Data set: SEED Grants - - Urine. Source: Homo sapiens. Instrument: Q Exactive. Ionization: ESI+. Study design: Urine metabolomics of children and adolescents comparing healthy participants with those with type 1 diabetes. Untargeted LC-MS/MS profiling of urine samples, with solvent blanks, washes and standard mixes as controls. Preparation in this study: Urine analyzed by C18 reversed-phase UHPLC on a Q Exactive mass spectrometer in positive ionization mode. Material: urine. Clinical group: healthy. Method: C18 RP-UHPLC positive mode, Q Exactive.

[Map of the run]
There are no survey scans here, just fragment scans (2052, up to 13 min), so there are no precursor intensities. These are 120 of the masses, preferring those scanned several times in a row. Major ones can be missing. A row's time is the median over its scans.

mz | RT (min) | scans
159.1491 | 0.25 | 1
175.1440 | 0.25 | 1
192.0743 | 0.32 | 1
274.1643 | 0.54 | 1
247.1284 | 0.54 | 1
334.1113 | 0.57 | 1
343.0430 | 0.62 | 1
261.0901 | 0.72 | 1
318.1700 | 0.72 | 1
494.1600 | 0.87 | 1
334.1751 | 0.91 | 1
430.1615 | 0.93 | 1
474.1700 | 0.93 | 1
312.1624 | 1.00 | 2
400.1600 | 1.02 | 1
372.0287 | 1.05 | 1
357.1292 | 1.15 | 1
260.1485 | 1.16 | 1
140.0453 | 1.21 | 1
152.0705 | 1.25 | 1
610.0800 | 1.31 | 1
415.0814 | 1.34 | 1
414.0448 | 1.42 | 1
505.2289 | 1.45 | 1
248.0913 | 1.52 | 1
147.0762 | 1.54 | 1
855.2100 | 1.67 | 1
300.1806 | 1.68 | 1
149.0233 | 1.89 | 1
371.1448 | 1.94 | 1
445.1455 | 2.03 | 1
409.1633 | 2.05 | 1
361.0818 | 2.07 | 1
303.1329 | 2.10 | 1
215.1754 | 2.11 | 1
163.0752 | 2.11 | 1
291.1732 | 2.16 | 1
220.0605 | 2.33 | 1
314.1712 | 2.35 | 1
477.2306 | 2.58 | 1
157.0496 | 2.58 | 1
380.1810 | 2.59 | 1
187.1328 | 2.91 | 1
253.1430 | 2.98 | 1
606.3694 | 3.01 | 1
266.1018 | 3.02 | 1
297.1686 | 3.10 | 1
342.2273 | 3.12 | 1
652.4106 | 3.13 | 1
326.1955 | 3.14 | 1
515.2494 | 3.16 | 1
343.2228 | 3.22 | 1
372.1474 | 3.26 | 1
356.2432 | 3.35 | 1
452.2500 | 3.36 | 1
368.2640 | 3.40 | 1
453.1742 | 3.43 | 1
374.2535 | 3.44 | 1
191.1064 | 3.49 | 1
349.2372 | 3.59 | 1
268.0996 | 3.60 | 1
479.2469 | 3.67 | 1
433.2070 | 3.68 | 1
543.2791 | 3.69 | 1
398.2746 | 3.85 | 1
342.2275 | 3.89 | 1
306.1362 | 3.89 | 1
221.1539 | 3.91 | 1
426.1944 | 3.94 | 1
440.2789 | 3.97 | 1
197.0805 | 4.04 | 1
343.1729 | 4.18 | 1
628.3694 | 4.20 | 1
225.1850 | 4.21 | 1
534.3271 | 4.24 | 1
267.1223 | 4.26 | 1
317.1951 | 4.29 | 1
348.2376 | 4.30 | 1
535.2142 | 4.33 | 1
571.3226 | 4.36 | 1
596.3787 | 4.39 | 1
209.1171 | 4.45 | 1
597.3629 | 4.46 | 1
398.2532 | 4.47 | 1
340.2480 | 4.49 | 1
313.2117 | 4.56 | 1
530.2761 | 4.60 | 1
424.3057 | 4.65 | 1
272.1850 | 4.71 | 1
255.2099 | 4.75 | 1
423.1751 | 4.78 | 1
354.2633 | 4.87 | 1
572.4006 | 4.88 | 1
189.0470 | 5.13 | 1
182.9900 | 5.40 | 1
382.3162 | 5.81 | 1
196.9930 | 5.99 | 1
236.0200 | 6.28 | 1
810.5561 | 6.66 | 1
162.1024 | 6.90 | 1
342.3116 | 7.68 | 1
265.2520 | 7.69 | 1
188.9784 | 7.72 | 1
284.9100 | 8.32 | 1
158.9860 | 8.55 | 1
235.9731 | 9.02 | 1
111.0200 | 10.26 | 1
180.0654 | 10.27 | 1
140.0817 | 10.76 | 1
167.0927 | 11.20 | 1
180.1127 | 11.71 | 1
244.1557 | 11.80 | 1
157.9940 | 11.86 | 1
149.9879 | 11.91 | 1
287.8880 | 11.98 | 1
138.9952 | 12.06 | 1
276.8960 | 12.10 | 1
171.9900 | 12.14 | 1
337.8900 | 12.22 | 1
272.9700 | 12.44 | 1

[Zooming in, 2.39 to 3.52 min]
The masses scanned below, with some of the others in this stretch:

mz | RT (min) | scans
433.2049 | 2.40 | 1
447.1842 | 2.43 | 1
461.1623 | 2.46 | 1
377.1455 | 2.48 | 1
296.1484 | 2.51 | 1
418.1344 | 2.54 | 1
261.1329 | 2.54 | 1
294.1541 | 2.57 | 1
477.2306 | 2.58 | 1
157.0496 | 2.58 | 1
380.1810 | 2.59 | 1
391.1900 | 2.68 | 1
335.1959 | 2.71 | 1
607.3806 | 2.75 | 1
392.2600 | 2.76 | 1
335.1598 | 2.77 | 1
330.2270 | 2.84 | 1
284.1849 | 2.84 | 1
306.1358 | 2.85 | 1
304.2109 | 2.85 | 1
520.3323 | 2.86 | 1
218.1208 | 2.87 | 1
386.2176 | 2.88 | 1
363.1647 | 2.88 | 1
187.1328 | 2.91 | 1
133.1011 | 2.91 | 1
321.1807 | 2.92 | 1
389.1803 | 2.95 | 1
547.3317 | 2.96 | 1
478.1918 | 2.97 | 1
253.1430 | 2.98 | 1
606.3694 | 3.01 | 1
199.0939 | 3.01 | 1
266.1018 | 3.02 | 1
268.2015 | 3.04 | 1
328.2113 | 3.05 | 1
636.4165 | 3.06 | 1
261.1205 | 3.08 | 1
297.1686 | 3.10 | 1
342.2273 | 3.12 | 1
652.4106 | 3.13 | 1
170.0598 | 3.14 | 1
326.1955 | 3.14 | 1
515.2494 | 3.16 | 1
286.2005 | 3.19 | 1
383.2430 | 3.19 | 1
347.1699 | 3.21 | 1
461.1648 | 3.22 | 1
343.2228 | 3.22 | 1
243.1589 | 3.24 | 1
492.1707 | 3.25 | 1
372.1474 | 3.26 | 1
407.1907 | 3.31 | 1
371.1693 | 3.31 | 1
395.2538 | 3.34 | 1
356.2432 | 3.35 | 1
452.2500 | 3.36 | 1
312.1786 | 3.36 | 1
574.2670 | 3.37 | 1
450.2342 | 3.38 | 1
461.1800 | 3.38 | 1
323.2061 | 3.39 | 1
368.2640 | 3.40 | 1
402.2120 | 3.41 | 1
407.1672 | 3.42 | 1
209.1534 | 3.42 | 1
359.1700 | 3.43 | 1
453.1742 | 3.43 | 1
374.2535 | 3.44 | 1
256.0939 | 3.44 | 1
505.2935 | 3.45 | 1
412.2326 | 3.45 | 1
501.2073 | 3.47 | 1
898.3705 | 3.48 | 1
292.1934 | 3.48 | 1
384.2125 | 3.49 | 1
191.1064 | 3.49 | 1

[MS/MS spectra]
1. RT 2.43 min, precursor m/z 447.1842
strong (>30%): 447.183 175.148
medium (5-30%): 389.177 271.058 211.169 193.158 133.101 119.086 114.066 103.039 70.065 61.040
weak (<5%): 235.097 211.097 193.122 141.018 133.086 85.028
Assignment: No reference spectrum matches. No formula scored well. Small ions: 133.101 C10H13+, 119.086 C9H11+, 114.066 C4H8N3O+, 103.039 C4H7O3+, 85.028 C4H5O2+, 70.065 C4H8N+. Commonly read as 70.065 (proline immonium), though other structures fit.

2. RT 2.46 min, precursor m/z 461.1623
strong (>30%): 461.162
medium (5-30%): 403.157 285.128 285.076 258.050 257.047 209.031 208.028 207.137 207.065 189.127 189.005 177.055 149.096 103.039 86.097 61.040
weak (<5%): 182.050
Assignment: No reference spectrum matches. No formula scored well. Small ions: 149.096 C10H13O+, 103.039 C4H7O3+, 86.097 C5H12N+. Commonly read as 86.097 (leucine or isoleucine immonium), though other structures fit.

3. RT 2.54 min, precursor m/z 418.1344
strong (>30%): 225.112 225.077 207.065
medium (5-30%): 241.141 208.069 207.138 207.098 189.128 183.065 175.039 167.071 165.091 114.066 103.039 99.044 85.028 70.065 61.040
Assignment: Best ion formula, uncertain: C17H24NO11+. (p = 0.61).
Chance of each structure for C17H20O11 [M+NH4]+: 0.15 Sinapinic acid-O-glucuronide isomer, COc1cc(C=CC(=O)OC2OC(C(=O)O)C(O)C(O)C2O)cc(OC)c1O; 0.85 not listed
Fragment ions: 225.112 = C12H17O4+; 225.077 = C11H13O5+; 207.138 = C13H19O2+; 207.065 = C11H11O4+; 189.128 = C13H17O+; 183.065 = C9H11O4+; 175.039 = C10H7O3+; 167.071 = C9H11O3+; 165.091 = C10H13O2+; 103.039 = C4H7O3+; 99.044 = C5H7O2+; 85.028 = C4H5O2+

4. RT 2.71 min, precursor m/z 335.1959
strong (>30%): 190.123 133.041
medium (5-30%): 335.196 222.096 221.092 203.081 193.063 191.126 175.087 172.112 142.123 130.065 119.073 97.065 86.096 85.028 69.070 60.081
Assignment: Ion C18H27N2O4+, likely [M+H]+ of C18H26N2O4; structure open. (p = 0.78).
Fragment ions: 335.196 = C18H27N2O4+ precursor; 221.092 = C11H13N2O3+; 203.081 = C11H11N2O2+; 190.123 = C12H16NO+; 175.087 = C10H11N2O+; 172.112 = C12H14N+; 142.123 = C8H16NO+; 130.065 = C9H8N+; 97.065 = C6H9O+; 86.096 = C5H12N+; 85.028 = C4H5O2+; 69.070 = C5H9+; 60.081 = C3H10N+

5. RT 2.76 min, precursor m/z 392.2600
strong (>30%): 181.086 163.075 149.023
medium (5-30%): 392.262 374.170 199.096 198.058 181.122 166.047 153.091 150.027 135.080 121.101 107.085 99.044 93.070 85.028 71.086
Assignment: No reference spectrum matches. No formula scored well. Small ions: 121.101 C9H13+, 107.085 C8H11+, 99.044 C5H7O2+, 93.070 C7H9+, 85.028 C4H5O2+, 71.086 C5H11+.

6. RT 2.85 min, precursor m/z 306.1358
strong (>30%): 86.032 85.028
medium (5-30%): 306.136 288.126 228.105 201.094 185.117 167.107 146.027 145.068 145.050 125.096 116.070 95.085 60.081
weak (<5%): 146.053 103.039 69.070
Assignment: Ion C13H24NO5S+, likely [M+H]+ of C13H23NO5S; structure open. This scan alone may not settle the call. (p = 0.71).
Fragment ions: 306.136 = C13H24NO5S+ precursor; 288.126 = C13H22NO4S+ loss of H2O; 228.105 = C11H18NO2S+ loss of C2H6O3; 201.094 = C10H17O2S+; 185.117 = C10H17O3+; 167.107 = C10H15O2+; 146.027 = C5H8NO2S+; 145.068 = C7H13OS+; 145.050 = C6H9O4+; 125.096 = C8H13O+; 116.070 = C5H10NO2+; 103.039 = C4H7O3+; 95.085 = C7H11+; 85.028 = C4H5O2+; 69.070 = C5H9+; 60.081 = C3H10N+

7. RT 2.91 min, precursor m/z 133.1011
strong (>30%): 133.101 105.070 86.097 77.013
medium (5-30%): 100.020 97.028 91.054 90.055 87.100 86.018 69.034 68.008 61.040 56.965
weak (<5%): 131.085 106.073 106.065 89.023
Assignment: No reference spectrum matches. No formula scored well. Neutral losses: C2H4 to 105.070, C3H6 to 91.054. Small ions: 105.070 C8H9+, 91.054 C7H7+. Commonly read as 91.054 (benzyl or tropylium), though other structures fit.

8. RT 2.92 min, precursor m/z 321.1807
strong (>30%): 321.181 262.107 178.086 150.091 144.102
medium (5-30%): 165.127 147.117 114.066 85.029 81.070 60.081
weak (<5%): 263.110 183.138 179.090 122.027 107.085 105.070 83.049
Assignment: Best ion formula, uncertain: C17H25N2O4+. (p = 0.57).
Fragment ions: 321.181 = C17H25N2O4+ precursor; 262.107 = C14H16NO4+ loss of C3H9N; 183.138 = C11H19O2+; 178.086 = C10H12NO2+; 165.127 = C11H17O+; 150.091 = C9H12NO+; 147.117 = C11H15+; 144.102 = C7H14NO2+; 85.029 = C4H5O2+; 83.049 = C5H7O+; 81.070 = C6H9+; 60.081 = C3H10N+

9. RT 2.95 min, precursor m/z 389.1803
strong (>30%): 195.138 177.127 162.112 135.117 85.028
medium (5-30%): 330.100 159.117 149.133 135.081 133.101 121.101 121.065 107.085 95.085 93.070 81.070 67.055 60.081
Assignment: Ion C18H29O9+, likely [M+H]+ of C18H28O9; structure open. (p = 0.72).
Fragment ions: 195.138 = C12H19O2+; 177.127 = C12H17O+; 159.117 = C12H15+; 149.133 = C11H17+; 135.117 = C10H15+; 135.081 = C9H11O+; 133.101 = C10H13+; 121.101 = C9H13+; 121.065 = C8H9O+; 107.085 = C8H11+; 95.085 = C7H11+; 93.070 = C7H9+; 85.028 = C4H5O2+; 81.070 = C6H9+; 67.055 = C5H7+

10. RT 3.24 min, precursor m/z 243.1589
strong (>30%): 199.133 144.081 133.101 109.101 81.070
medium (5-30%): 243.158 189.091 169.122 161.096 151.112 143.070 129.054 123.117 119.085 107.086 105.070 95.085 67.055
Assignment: Best ion formula, uncertain: C13H23O4+. (p = 0.78).
Fragment ions: 243.158 = C13H23O4+ precursor; 199.133 = C11H19O3+ loss of C2H4O; 169.122 = C10H17O2+ loss of C3H6O2; 161.096 = C11H13O+; 151.112 = C10H15O+ loss of C3H8O3; 143.070 = C7H11O3+; 133.101 = C10H13+; 129.054 = C6H9O3+; 123.117 = C9H15+; 119.085 = C9H11+; 109.101 = C8H13+; 107.086 = C8H11+; 105.070 = C8H9+; 95.085 = C7H11+; 81.070 = C6H9+; 67.055 = C5H7+

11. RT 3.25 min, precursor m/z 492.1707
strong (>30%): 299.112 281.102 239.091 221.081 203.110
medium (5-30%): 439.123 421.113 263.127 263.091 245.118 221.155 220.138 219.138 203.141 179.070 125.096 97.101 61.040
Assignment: Ion C20H30NO13+, likely [M+NH4]+ of C20H26O13; structure open. (p = 0.96).
Fragment ions: 439.123 = C20H23O11+ loss of 2 H2O + NH3; 421.113 = C20H21O10+; 299.112 = C14H19O7+; 281.102 = C14H17O6+; 263.127 = C15H19O4+; 263.091 = C14H15O5+; 245.118 = C15H17O3+; 239.091 = C12H15O5+; 221.155 = C14H21O2+; 221.081 = C12H13O4+; 219.138 = C14H19O2+; 179.070 = C10H11O3+; 125.096 = C8H13O+; 97.101 = C7H13+

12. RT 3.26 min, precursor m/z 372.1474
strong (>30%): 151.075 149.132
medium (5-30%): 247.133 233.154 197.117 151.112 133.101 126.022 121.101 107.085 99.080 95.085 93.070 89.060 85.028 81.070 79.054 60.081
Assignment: Ion C17H26NO6S+, likely [M+H]+ of C17H25NO6S; structure open. (p = 0.94).
Chance of each structure for C17H25NO6S [M+H]+: 0.21 Cc1c(O)cc2c(c1C)OC(C)(CCC(=O)NCCS(=O)(=O)O)CC2 (in silico); 0.79 not listed
Fragment ions: 247.133 = C15H19O3+; 233.154 = C15H21O2+; 197.117 = C11H17O3+; 151.112 = C10H15O+; 151.075 = C9H11O2+; 149.132 = C11H17+; 133.101 = C10H13+; 126.022 = C2H8NO3S+; 121.101 = C9H13+; 107.085 = C8H11+; 99.080 = C6H11O+; 95.085 = C7H11+; 93.070 = C7H9+; 89.060 = C4H9O2+; 85.028 = C4H5O2+; 81.070 = C6H9+; 79.054 = C6H7+; 60.081 = C3H10N+

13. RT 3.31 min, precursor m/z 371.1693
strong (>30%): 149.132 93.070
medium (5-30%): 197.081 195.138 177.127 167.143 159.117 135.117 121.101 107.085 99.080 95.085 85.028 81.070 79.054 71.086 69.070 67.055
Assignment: Composition C18H27O8+; not identified further. This ion alone may not settle the call. (p = 0.93).
Fragment ions: 197.081 = C10H13O4+; 195.138 = C12H19O2+; 177.127 = C12H17O+; 167.143 = C11H19O+; 159.117 = C12H15+; 149.132 = C11H17+; 135.117 = C10H15+; 121.101 = C9H13+; 107.085 = C8H11+; 99.080 = C6H11O+; 95.085 = C7H11+; 93.070 = C7H9+; 85.028 = C4H5O2+; 81.070 = C6H9+; 79.054 = C6H7+; 71.086 = C5H11+; 69.070 = C5H9+; 67.055 = C5H7+

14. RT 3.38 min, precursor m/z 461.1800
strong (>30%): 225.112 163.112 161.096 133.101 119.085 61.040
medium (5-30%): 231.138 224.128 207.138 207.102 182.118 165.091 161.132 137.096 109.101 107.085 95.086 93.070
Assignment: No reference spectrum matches. No formula scored well. Small ions: 163.112 C11H15O+, 161.132 C12H17+, 137.096 C9H13O+, 133.101 C10H13+, 119.085 C9H11+, 109.101 C8H13+, 107.085 C8H11+, 95.086 C7H11+, 93.070 C7H9+.

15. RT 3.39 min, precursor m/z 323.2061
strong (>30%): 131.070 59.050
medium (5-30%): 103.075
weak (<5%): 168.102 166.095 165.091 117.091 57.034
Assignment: Ion C15H31O7+, likely [M+H]+ of C15H30O7; structure open. (p = 0.98).
Chance of each structure for C15H30O7 [M+H]+: 0.16 CC(O)COC(C)COC(C)COC(C)COC(C)C(=O)O (in silico); 0.03 CC(O)COC(C)COC(C)COC(C)COCCC(=O)O; 0.81 not listed
Fragment ions: 165.091 = C10H13O2+; 131.070 = C6H11O3+; 117.091 = C6H13O2+; 103.075 = C5H11O2+; 59.050 = C3H7O+

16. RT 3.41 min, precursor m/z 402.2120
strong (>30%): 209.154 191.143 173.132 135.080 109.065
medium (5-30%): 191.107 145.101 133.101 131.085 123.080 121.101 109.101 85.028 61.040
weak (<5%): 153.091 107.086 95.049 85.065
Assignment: Ion C19H32NO8+, likely [M+NH4]+ of C19H28O8; structure open. (p = 0.91).
Fragment ions: 209.154 = C13H21O2+; 191.143 = C13H19O+; 191.107 = C12H15O2+; 173.132 = C13H17+; 153.091 = C9H13O2+; 145.101 = C11H13+; 135.080 = C9H11O+; 133.101 = C10H13+; 131.085 = C10H11+; 123.080 = C8H11O+; 121.101 = C9H13+; 109.101 = C8H13+; 109.065 = C7H9O+; 107.086 = C8H11+; 95.049 = C6H7O+; 85.065 = C5H9O+; 85.028 = C4H5O2+

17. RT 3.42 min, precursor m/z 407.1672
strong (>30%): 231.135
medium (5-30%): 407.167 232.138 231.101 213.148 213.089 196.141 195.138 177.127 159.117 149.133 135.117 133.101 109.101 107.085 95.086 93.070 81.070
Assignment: Comes out with scan 16, and together they fit one molecule, C19H28O8, as [M+NH4]+ there and [M+Na]+ here. The ion is then C19H28NaO8+.
Fragment ions: 407.167 = C19H28NaO8+ precursor; 231.135 = C13H20NaO2+; 231.101 = C14H15O3+; 213.148 = C12H21O3+; 213.089 = C12H14NaO2+; 195.138 = C12H19O2+; 177.127 = C12H17O+; 159.117 = C12H15+; 149.133 = C11H17+; 135.117 = C10H15+; 133.101 = C10H13+; 109.101 = C8H13+; 107.085 = C8H11+; 95.086 = C7H11+; 93.070 = C7H9+; 81.070 = C6H9+

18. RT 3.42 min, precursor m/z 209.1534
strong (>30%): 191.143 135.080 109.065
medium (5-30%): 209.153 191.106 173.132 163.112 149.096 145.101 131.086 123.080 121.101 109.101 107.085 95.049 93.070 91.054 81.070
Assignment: Composition C13H21O2+; not identified further. (p = 1.00).
Fragment ions: 209.153 = C13H21O2+ precursor; 191.143 = C13H19O+ loss of H2O; 173.132 = C13H17+ loss of 2 H2O; 163.112 = C11H15O+ loss of C2H6O; 149.096 = C10H13O+ loss of C3H8O; 145.101 = C11H13+; 135.080 = C9H11O+ loss of C4H10O; 131.086 = C10H11+; 123.080 = C8H11O+ loss of C5H10O; 121.101 = C9H13+ loss of C4H8O2; 109.101 = C8H13+; 109.065 = C7H9O+; 107.085 = C8H11+; 95.049 = C6H7O+; 93.070 = C7H9+; 91.054 = C7H7+; 81.070 = C6H9+

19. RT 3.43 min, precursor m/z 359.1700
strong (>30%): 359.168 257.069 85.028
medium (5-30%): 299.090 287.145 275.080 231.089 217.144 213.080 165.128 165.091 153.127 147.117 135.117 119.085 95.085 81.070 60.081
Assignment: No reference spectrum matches. No formula scored well. Small ions: 165.128 C11H17O+, 147.117 C11H15+, 135.117 C10H15+, 119.085 C9H11+, 95.085 C7H11+, 85.028 C4H5O2+, 81.070 C6H9+, 60.081 C3H10N+. Commonly read as 85.028 (the acylcarnitine marker), though other structures fit.

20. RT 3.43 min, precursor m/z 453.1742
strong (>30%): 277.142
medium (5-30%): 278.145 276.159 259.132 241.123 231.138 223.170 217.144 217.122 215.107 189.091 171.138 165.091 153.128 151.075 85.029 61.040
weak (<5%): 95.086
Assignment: Ion C22H29O10+, likely [M+H]+ of C22H28O10; structure open.

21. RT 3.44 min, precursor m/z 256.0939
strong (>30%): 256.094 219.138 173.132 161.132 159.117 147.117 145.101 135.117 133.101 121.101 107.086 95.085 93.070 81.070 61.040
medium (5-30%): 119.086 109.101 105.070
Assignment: Best ion formula, uncertain: C13H15NNaO3+. This ion alone may not settle the call. (p = 0.53).
Fragment ions: 256.094 = C13H15NNaO3+ precursor; 159.117 = C12H15+ loss of CNNaO3; 147.117 = C11H15+; 145.101 = C11H13+; 135.117 = C10H15+; 133.101 = C10H13+; 121.101 = C9H13+; 119.086 = C9H11+; 109.101 = C8H13+; 107.086 = C8H11+; 105.070 = C8H9+; 95.085 = C7H11+; 93.070 = C7H9+; 81.070 = C6H9+

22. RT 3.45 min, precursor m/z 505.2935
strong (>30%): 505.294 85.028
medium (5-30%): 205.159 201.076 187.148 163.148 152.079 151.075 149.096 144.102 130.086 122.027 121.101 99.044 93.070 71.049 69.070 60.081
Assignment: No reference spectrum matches. Formula candidates: C24H45N2O7S+, score 0.20. Small ions: 163.148 C12H19+, 149.096 C10H13O+, 144.102 C7H14NO2+, 130.086 C6H12NO2+, 121.101 C9H13+, 99.044 C5H7O2+, 93.070 C7H9+, 85.028 C4H5O2+, 71.049 C4H7O+, 69.070 C5H9+, 60.081 C3H10N+. Commonly read as 85.028 (the acylcarnitine marker), though other structures fit.

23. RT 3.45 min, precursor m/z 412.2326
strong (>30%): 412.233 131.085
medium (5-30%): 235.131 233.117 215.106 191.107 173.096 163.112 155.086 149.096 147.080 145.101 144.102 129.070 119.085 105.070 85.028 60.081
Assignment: Ion C21H34NO7+, likely [M+H]+ of C21H33NO7; structure open. (p = 0.80).
Fragment ions: 412.233 = C21H34NO7+ precursor; 233.117 = C14H17O3+; 215.106 = C14H15O2+; 191.107 = C12H15O2+; 173.096 = C12H13O+; 163.112 = C11H15O+; 155.086 = C12H11+; 149.096 = C10H13O+; 147.080 = C10H11O+; 145.101 = C11H13+; 144.102 = C7H14NO2+; 131.085 = C10H11+; 129.070 = C10H9+; 119.085 = C9H11+; 105.070 = C8H9+; 85.028 = C4H5O2+; 60.081 = C3H10N+

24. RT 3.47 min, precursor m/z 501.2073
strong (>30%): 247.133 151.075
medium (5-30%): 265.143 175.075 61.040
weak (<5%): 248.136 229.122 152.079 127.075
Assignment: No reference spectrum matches. Formula candidates: C22H33N2O11+, score 0.61. Under C22H33N2O11+: assigned ions: 265.143 C15H21O4+, 247.133 C15H19O3+, 175.075 C11H11O2+, 151.075 C9H11O2+.

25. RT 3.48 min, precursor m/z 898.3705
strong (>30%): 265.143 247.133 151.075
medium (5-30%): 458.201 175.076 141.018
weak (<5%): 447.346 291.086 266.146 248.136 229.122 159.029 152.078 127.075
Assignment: Ion C42H60NO20+, likely [2M+NH4]+ of C21H28O10; structure open. This ion alone may not settle the call. (p = 0.76).
Fragment ions: 458.201 = C21H32NO10+; 265.143 = C15H21O4+; 247.133 = C15H19O3+; 175.076 = C11H11O2+; 151.075 = C9H11O2+; 141.018 = C6H5O4+

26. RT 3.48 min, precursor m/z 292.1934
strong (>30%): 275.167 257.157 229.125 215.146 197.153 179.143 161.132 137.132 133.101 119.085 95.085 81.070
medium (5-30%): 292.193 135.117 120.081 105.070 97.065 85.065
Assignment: Composition C14H30NO3S+; not identified further. This scan alone may not settle the call. (p = 0.92).
Fragment ions: 292.193 = C14H30NO3S+ precursor; 275.167 = C14H27O3S+ loss of NH3; 257.157 = C14H25O2S+ loss of H2O + NH3; 229.125 = C12H21O2S+; 215.146 = C12H23OS+ loss of C2H7NO2; 197.153 = C12H21O2+; 179.143 = C12H19O+; 161.132 = C12H17+; 137.132 = C10H17+; 135.117 = C10H15+; 133.101 = C10H13+; 119.085 = C9H11+; 105.070 = C8H9+; 97.065 = C6H9O+; 95.085 = C7H11+; 85.065 = C5H9O+; 81.070 = C6H9+

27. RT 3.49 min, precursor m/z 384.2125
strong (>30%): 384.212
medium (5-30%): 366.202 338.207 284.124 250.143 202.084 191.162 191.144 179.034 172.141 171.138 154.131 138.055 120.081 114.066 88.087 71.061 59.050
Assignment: Formula only (level 4): C18H29N3O6, [M+H]+.
Fragment ions: 384.212 = C18H30N3O6+ precursor; 366.202 = C18H28N3O5+ loss of H2O; 338.207 = C17H28N3O4+ loss of CH2O2; 284.124 = C12H18N3O5+; 250.143 = C14H20NO3+; 191.144 = C13H19O+; 179.034 = C9H7O4+; 171.138 = C10H19O2+; 138.055 = C7H8NO2+; 120.081 = C8H10N+; 114.066 = C4H8N3O+; 88.087 = C3H10N3+; 71.061 = C3H7N2+; 59.050 = C3H7O+

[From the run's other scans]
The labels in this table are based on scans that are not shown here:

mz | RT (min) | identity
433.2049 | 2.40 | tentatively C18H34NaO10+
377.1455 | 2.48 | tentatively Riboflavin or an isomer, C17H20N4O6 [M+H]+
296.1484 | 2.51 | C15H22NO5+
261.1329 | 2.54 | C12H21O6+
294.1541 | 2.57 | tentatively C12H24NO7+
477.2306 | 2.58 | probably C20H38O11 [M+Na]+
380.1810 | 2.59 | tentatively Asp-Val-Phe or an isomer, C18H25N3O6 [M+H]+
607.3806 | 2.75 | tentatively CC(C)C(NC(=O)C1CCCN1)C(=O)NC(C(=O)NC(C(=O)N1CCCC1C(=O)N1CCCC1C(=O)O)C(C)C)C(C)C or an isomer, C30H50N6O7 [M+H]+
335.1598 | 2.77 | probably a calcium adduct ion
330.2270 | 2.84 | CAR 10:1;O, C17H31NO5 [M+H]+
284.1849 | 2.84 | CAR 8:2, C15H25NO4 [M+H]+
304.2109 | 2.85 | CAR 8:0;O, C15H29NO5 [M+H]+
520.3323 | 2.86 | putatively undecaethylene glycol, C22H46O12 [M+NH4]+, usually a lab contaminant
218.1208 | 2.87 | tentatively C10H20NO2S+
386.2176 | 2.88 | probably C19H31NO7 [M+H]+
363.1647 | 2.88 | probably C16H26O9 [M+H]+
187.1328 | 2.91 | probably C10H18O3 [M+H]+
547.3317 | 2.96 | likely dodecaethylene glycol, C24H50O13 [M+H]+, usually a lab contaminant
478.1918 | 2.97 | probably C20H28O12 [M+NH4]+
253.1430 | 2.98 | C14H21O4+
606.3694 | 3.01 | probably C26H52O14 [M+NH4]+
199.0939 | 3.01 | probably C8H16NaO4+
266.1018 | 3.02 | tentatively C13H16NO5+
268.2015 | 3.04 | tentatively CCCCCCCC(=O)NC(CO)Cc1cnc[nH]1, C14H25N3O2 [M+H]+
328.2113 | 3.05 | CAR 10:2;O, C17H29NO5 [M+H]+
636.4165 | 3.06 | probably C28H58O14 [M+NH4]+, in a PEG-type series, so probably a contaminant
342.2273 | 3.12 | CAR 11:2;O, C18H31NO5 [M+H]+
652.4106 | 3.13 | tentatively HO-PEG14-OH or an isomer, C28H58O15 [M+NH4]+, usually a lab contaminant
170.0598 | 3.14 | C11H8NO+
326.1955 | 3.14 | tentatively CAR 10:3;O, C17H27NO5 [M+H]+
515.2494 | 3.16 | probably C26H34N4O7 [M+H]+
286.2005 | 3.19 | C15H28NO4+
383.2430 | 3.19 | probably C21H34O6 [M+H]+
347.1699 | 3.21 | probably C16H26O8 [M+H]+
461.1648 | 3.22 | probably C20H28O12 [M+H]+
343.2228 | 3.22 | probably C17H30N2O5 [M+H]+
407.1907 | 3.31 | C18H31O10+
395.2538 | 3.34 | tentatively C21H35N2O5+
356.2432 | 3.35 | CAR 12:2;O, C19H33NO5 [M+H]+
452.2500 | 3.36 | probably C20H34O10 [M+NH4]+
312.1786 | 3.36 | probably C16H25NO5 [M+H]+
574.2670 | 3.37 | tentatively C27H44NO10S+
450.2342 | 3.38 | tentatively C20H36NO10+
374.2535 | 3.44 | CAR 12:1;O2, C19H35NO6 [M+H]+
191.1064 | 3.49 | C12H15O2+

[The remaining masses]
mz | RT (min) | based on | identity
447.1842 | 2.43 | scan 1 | unknown
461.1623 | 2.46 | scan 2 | unknown
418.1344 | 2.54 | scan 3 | tentatively C17H24NO11+
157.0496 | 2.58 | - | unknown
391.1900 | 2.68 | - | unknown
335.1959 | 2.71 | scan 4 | probably C18H26N2O4 [M+H]+
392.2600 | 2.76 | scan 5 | unknown
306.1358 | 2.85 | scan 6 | probably C13H23NO5S [M+H]+
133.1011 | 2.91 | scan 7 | unknown
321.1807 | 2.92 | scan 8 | tentatively C17H25N2O4+
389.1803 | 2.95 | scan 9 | probably C18H28O9 [M+H]+
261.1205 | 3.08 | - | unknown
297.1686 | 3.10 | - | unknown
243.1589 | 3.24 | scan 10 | tentatively C13H23O4+
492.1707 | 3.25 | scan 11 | probably C20H26O13 [M+NH4]+
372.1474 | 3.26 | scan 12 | probably C17H25NO6S [M+H]+
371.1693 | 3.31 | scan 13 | probably C18H27O8+
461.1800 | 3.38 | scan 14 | unknown
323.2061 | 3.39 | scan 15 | probably C15H30O7 [M+H]+
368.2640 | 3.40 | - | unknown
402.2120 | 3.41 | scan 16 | probably C19H28O8 [M+NH4]+
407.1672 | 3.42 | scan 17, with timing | probably [M+Na]+ of the molecule that gives 402.2120 (C19H28O8)
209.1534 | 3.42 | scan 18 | C13H21O2+
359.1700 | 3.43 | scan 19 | unknown
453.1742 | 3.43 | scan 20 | probably C22H28O10 [M+H]+
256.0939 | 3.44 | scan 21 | tentatively C13H15NNaO3+
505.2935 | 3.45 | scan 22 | unknown
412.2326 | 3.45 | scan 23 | probably C21H33NO7 [M+H]+
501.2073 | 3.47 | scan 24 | unknown
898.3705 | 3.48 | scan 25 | probably C21H28O10 [2M+NH4]+
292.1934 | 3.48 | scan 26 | probably C14H30NO3S+
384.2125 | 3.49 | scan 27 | probably C18H29N3O6 [M+H]+

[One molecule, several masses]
- At 3.41 min, 2 masses probably come from one molecule, C19H28O8: 402.2120 [M+NH4]+ and 407.1672 [M+Na]+.